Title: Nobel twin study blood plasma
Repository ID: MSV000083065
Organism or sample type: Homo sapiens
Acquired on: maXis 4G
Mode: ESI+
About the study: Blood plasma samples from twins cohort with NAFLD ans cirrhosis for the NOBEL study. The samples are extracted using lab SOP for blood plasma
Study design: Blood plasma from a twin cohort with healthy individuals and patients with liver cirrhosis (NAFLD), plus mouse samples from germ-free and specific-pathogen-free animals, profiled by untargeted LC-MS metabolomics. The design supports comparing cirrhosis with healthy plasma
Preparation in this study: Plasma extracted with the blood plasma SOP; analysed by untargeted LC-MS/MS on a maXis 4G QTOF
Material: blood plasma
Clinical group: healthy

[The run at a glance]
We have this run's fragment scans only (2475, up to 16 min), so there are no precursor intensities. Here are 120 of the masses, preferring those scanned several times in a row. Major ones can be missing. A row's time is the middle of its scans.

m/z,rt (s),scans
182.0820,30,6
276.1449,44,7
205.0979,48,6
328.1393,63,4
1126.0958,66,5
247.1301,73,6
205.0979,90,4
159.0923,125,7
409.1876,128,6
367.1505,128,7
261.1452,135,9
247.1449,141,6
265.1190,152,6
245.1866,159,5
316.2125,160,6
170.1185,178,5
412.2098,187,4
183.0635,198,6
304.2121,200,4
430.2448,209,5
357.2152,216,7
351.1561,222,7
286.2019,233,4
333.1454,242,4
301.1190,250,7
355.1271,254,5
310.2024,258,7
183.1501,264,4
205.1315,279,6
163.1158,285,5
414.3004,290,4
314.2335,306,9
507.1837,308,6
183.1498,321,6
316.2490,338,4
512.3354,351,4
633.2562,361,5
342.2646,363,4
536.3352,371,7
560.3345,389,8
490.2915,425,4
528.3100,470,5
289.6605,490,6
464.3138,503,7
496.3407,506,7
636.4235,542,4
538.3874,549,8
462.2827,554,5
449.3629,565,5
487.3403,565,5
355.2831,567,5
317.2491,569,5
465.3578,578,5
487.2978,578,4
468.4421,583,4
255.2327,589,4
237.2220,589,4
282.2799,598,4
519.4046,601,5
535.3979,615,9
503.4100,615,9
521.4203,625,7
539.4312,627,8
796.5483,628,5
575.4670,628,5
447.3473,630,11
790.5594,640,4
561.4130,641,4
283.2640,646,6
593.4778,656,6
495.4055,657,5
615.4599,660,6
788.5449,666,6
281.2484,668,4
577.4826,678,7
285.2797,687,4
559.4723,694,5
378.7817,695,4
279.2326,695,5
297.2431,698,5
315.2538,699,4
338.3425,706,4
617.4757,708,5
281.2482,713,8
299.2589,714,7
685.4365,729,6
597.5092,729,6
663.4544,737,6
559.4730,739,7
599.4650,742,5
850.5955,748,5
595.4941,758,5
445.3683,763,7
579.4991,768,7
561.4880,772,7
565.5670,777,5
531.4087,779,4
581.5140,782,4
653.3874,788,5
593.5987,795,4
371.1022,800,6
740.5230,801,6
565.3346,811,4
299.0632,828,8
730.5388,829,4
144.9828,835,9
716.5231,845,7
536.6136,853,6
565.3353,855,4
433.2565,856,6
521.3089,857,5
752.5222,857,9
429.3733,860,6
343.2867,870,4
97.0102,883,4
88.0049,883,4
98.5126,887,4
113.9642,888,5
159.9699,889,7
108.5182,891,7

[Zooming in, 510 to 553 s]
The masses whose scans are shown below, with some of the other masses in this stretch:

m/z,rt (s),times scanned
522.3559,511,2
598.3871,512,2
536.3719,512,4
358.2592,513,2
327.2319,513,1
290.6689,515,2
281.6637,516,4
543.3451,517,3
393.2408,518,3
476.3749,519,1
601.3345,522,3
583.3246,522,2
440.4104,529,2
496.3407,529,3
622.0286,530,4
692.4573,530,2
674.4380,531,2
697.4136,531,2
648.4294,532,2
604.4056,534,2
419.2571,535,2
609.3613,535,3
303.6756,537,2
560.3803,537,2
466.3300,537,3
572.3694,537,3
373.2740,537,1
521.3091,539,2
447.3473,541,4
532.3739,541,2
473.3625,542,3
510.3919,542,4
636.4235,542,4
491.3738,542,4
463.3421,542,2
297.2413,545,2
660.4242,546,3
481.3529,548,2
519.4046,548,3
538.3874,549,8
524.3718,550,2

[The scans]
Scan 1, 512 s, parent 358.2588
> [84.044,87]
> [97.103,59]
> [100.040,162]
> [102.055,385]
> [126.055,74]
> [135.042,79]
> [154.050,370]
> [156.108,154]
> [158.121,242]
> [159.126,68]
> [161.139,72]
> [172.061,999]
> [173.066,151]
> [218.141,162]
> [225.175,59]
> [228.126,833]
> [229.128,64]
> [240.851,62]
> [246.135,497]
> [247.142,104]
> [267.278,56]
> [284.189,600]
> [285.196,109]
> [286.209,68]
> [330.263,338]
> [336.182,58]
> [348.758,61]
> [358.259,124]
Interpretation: Likely formula C19H35NO5 ([M+H]+, ion C19H36NO5+). Estimated probability 0.84.
Peak assignments: 84.044 C4H6NO+ | 100.040 C4H6NO2+ | 102.055 C4H8NO2+ | 126.055 C6H8NO2+ | 154.050 C7H8NO3+ | 172.061 C7H10NO4+ | 218.141 C10H20NO4+ | 246.135 C11H20NO5+ | 284.189 C15H26NO4+ | 358.259 C19H36NO5+ precursor

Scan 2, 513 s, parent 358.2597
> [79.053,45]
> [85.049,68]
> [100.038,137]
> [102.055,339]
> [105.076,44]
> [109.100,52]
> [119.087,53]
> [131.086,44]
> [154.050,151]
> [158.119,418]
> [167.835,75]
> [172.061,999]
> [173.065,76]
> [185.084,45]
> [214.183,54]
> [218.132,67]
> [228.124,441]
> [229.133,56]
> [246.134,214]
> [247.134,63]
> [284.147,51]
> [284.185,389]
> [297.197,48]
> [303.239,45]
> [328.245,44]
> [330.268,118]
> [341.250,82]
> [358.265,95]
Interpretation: Ion formula probably C19H36NO5+. Estimated probability 0.51.
Peak assignments: 102.055 C4H8NO2+ | 119.087 C9H11+ | 131.086 C10H11+ | 154.050 C7H8NO3+ | 158.119 C8H16NO2+ | 172.061 C7H10NO4+ | 228.124 C11H18NO4+ | 246.134 C11H20NO5+ | 284.185 C15H26NO4+ | 358.265 C19H36NO5+ precursor

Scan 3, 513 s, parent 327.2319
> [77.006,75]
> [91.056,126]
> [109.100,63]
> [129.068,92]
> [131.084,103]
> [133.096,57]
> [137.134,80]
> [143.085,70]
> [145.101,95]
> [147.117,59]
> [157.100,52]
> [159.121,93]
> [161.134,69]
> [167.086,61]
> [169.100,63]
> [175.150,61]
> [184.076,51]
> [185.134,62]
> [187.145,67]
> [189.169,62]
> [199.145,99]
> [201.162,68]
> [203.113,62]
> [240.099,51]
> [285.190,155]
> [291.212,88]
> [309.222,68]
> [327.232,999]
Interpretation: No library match. No formula scored well. Mass differences fit H2O to 309.222, 2 H2O to 291.212. Fragments with one fitting formula: 161.134 C12H17+, 147.117 C11H15+, 143.085 C11H11+, 137.134 C10H17+.

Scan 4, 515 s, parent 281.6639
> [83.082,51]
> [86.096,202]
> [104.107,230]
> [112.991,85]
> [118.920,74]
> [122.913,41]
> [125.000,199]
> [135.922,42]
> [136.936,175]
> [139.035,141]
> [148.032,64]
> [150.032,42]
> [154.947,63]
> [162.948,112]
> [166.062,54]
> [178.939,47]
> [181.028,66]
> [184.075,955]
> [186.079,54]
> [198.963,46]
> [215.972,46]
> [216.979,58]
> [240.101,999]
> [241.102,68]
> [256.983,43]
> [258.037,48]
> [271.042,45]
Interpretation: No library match. No formula scored well.

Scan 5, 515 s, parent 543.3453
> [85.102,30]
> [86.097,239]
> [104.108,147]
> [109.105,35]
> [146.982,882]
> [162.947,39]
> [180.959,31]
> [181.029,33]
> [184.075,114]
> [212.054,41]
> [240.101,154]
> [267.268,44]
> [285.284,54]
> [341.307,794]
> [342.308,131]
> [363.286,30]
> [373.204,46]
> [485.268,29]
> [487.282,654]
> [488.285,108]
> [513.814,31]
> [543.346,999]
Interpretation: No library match. No formula scored well. Mass differences fit C4H8 to 487.282. Fragments with one fitting formula: 104.108 C5H14NO+, 86.097 C5H12N+.

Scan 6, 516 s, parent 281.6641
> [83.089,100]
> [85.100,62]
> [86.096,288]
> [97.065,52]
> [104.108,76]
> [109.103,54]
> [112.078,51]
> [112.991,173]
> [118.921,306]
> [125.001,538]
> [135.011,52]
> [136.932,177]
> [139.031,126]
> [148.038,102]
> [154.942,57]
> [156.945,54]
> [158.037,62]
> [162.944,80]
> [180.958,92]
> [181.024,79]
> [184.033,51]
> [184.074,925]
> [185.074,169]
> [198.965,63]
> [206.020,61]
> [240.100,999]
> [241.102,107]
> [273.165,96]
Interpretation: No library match. No formula scored well.

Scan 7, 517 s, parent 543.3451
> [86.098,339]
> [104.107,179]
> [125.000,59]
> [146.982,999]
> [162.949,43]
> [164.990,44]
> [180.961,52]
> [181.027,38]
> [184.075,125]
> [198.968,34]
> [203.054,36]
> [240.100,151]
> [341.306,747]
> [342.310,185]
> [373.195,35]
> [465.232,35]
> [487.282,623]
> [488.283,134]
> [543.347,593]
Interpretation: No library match. No formula scored well. Mass differences fit C4H8 to 487.282. Fragments with one fitting formula: 104.107 C5H14NO+.

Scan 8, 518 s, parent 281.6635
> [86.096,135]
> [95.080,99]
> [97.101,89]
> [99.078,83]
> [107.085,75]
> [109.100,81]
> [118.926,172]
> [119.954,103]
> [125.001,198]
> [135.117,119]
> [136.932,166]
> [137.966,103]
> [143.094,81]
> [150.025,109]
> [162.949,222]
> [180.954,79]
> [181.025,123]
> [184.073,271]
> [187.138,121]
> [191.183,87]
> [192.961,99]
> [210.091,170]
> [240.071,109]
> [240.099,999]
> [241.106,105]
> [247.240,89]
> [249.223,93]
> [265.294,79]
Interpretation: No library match. No formula scored well.

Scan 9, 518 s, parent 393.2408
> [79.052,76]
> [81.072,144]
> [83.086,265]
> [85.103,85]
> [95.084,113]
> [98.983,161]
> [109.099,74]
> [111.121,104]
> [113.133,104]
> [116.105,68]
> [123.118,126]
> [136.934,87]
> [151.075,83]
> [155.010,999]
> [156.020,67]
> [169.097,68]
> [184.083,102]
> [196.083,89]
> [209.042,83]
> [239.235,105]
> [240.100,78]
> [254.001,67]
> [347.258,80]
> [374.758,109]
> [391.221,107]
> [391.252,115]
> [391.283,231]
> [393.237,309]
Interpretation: Ion formula probably C19H38O6P+. Estimated probability 0.56.
Peak assignments: 83.086 C6H11+ | 113.133 C8H17+ | 123.118 C9H15+ | 155.010 C3H8O5P+
Possible structures for C19H37O6P [M+H]+ (probability): CPA(16:0/0:0), CCCCCCCCCCCCCCCC(=O)OCC1COP(=O)(O)O1, p=0.39 | not listed, p=0.61

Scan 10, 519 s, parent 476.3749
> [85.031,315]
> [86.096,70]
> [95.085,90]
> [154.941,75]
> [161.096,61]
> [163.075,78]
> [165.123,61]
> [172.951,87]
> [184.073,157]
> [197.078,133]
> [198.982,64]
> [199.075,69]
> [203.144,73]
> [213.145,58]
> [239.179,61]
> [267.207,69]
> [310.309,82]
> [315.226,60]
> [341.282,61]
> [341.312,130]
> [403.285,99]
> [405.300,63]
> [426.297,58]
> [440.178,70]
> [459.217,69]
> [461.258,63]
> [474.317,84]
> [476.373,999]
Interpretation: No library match. No formula scored well. Fragments with one fitting formula: 95.085 C7H11+, 86.096 C5H12N+.

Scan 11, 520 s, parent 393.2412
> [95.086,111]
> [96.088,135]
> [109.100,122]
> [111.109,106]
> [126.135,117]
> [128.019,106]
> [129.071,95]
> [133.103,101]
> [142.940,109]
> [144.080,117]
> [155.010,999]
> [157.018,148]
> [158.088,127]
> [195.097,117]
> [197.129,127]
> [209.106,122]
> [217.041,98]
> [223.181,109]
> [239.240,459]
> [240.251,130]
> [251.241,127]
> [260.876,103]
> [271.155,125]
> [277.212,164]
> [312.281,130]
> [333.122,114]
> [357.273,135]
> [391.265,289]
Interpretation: Ion formula probably C19H38O6P+. Some main peaks are unassigned, so the spectrum may be mixed.

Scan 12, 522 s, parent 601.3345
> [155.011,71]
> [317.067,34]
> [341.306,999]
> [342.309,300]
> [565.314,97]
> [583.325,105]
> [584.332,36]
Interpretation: Probably LPI 18:0, C27H53O12P, as [M+H]+. Estimated probability 0.77.
Peak assignments: 155.011 C3H8O5P+ | 341.306 C21H41O3+ | 565.314 C27H50O10P+ | 583.325 C27H52O11P+

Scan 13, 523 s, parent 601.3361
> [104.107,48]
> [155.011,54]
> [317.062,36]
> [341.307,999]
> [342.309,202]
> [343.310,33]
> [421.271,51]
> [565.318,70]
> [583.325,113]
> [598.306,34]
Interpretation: Probably LPI 18:0, C27H53O12P, as [M+H]+. Estimated probability 0.78.
Peak assignments: 155.011 C3H8O5P+ | 341.307 C21H41O3+ | 421.271 C21H42O6P+ | 565.318 C27H50O10P+ | 583.325 C27H52O11P+

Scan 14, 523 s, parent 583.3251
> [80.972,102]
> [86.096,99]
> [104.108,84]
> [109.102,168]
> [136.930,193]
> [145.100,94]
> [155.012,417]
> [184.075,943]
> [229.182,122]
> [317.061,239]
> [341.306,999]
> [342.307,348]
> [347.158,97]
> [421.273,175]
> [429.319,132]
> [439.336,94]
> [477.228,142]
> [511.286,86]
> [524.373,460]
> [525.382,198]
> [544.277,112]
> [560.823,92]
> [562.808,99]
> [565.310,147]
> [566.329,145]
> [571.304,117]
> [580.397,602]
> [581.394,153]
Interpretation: Appears at about the same time as scan 12, and together they fit one molecule, C27H53O12P, as [M+H]+ there and [M+H-H2O]+ here. Without that clue: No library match. No formula scored well. Mass differences fit C6H10O5 to 421.273. Fragments with one fitting formula: 109.102 C8H13+, 104.108 C5H14NO+, 86.096 C5H12N+.

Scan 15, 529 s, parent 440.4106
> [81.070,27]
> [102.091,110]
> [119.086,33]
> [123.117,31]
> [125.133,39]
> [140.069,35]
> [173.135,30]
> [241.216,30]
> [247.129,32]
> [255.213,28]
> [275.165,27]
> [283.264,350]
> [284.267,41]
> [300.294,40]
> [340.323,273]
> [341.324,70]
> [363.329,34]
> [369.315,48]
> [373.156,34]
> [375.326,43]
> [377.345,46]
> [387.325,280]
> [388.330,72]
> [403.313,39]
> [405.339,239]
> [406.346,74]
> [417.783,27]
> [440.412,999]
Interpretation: Ion formula probably C27H54NO3+.

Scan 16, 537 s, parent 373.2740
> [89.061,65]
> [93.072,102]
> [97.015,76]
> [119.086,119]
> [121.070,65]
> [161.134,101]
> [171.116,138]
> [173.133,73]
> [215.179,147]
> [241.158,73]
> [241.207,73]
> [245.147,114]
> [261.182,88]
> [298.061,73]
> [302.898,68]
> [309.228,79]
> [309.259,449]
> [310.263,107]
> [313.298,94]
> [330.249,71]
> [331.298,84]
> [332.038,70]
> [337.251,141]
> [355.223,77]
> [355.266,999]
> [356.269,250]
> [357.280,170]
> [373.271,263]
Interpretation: The ion is C24H37O3+. Estimated probability 0.98.
Peak assignments: 119.086 C9H11+ | 173.133 C13H17+ | 215.179 C16H23+ | 309.259 C23H33+ | 355.266 C24H35O2+

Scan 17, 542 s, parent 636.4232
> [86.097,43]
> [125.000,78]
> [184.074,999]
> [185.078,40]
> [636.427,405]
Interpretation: The ion is C32H63NO9P+. Estimated probability 0.99.
Peak assignments: 86.097 C5H12N+ | 125.000 C2H6O4P+ | 184.074 C5H15NO4P+ | 636.427 C32H63NO9P+ precursor

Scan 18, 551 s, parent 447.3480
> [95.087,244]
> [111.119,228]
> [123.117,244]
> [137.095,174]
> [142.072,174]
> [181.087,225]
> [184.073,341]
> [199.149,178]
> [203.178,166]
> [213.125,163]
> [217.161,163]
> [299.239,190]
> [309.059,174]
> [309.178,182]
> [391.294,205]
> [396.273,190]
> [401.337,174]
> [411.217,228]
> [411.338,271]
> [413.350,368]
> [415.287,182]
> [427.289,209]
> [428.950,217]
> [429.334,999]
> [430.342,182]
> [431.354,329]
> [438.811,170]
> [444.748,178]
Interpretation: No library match. No formula scored well. Fragments with one fitting formula: 123.117 C9H15+, 95.087 C7H11+.

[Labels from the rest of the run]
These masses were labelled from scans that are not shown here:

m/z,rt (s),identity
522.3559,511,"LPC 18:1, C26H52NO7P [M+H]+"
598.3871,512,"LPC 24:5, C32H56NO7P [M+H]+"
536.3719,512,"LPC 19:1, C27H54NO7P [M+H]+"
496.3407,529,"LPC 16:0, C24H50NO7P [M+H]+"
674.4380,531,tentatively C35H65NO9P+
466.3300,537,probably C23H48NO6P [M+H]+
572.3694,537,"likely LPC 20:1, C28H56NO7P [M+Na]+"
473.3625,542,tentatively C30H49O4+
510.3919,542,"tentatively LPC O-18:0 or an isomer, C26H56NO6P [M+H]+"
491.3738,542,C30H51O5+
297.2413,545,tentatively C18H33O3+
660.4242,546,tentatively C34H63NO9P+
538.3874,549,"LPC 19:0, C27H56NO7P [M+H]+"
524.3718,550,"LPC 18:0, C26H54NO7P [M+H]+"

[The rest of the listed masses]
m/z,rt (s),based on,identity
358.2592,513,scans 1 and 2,probably C19H35NO5 [M+H]+
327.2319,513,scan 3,no label
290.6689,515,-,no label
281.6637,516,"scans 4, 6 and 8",no label
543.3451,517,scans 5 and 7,no label
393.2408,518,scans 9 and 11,tentatively C19H38O6P+
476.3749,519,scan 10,no label
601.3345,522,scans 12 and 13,"likely LPI 18:0, C27H53O12P [M+H]+"
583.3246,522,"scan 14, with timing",probably [M+H-H2O]+ of the molecule that gives 601.3345 (likely LPI 18:0)
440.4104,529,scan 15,tentatively C27H54NO3+
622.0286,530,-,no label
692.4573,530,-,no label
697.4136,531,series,"likely a PEG-type polymer or detergent, in a series 44.026 Da apart in neutral mass"
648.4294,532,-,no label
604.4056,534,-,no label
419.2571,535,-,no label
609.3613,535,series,"likely a PEG-type polymer or detergent, in a series 44.026 Da apart in neutral mass"
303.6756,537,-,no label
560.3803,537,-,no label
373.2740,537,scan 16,C24H37O3+
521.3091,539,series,"likely a PEG-type polymer or detergent, in a series 44.026 Da apart in neutral mass"
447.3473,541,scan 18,no label
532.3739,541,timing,probably [M+Na]+ of the molecule that gives 510.3919 (tentatively LPC O-18:0 or an isomer)
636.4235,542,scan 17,C32H63NO9P+
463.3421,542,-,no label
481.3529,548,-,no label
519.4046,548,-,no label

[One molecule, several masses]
- At 522 s, 2 masses probably come from one molecule, likely LPI 18:0 (C27H53O12P): 601.3345 [M+H]+ and 583.3246 [M+H-H2O]+.
- At 542 s, 2 masses probably come from one molecule, tentatively LPC O-18:0 or an isomer (C26H56NO6P): 510.3919 [M+H]+ and 532.3739 [M+Na]+.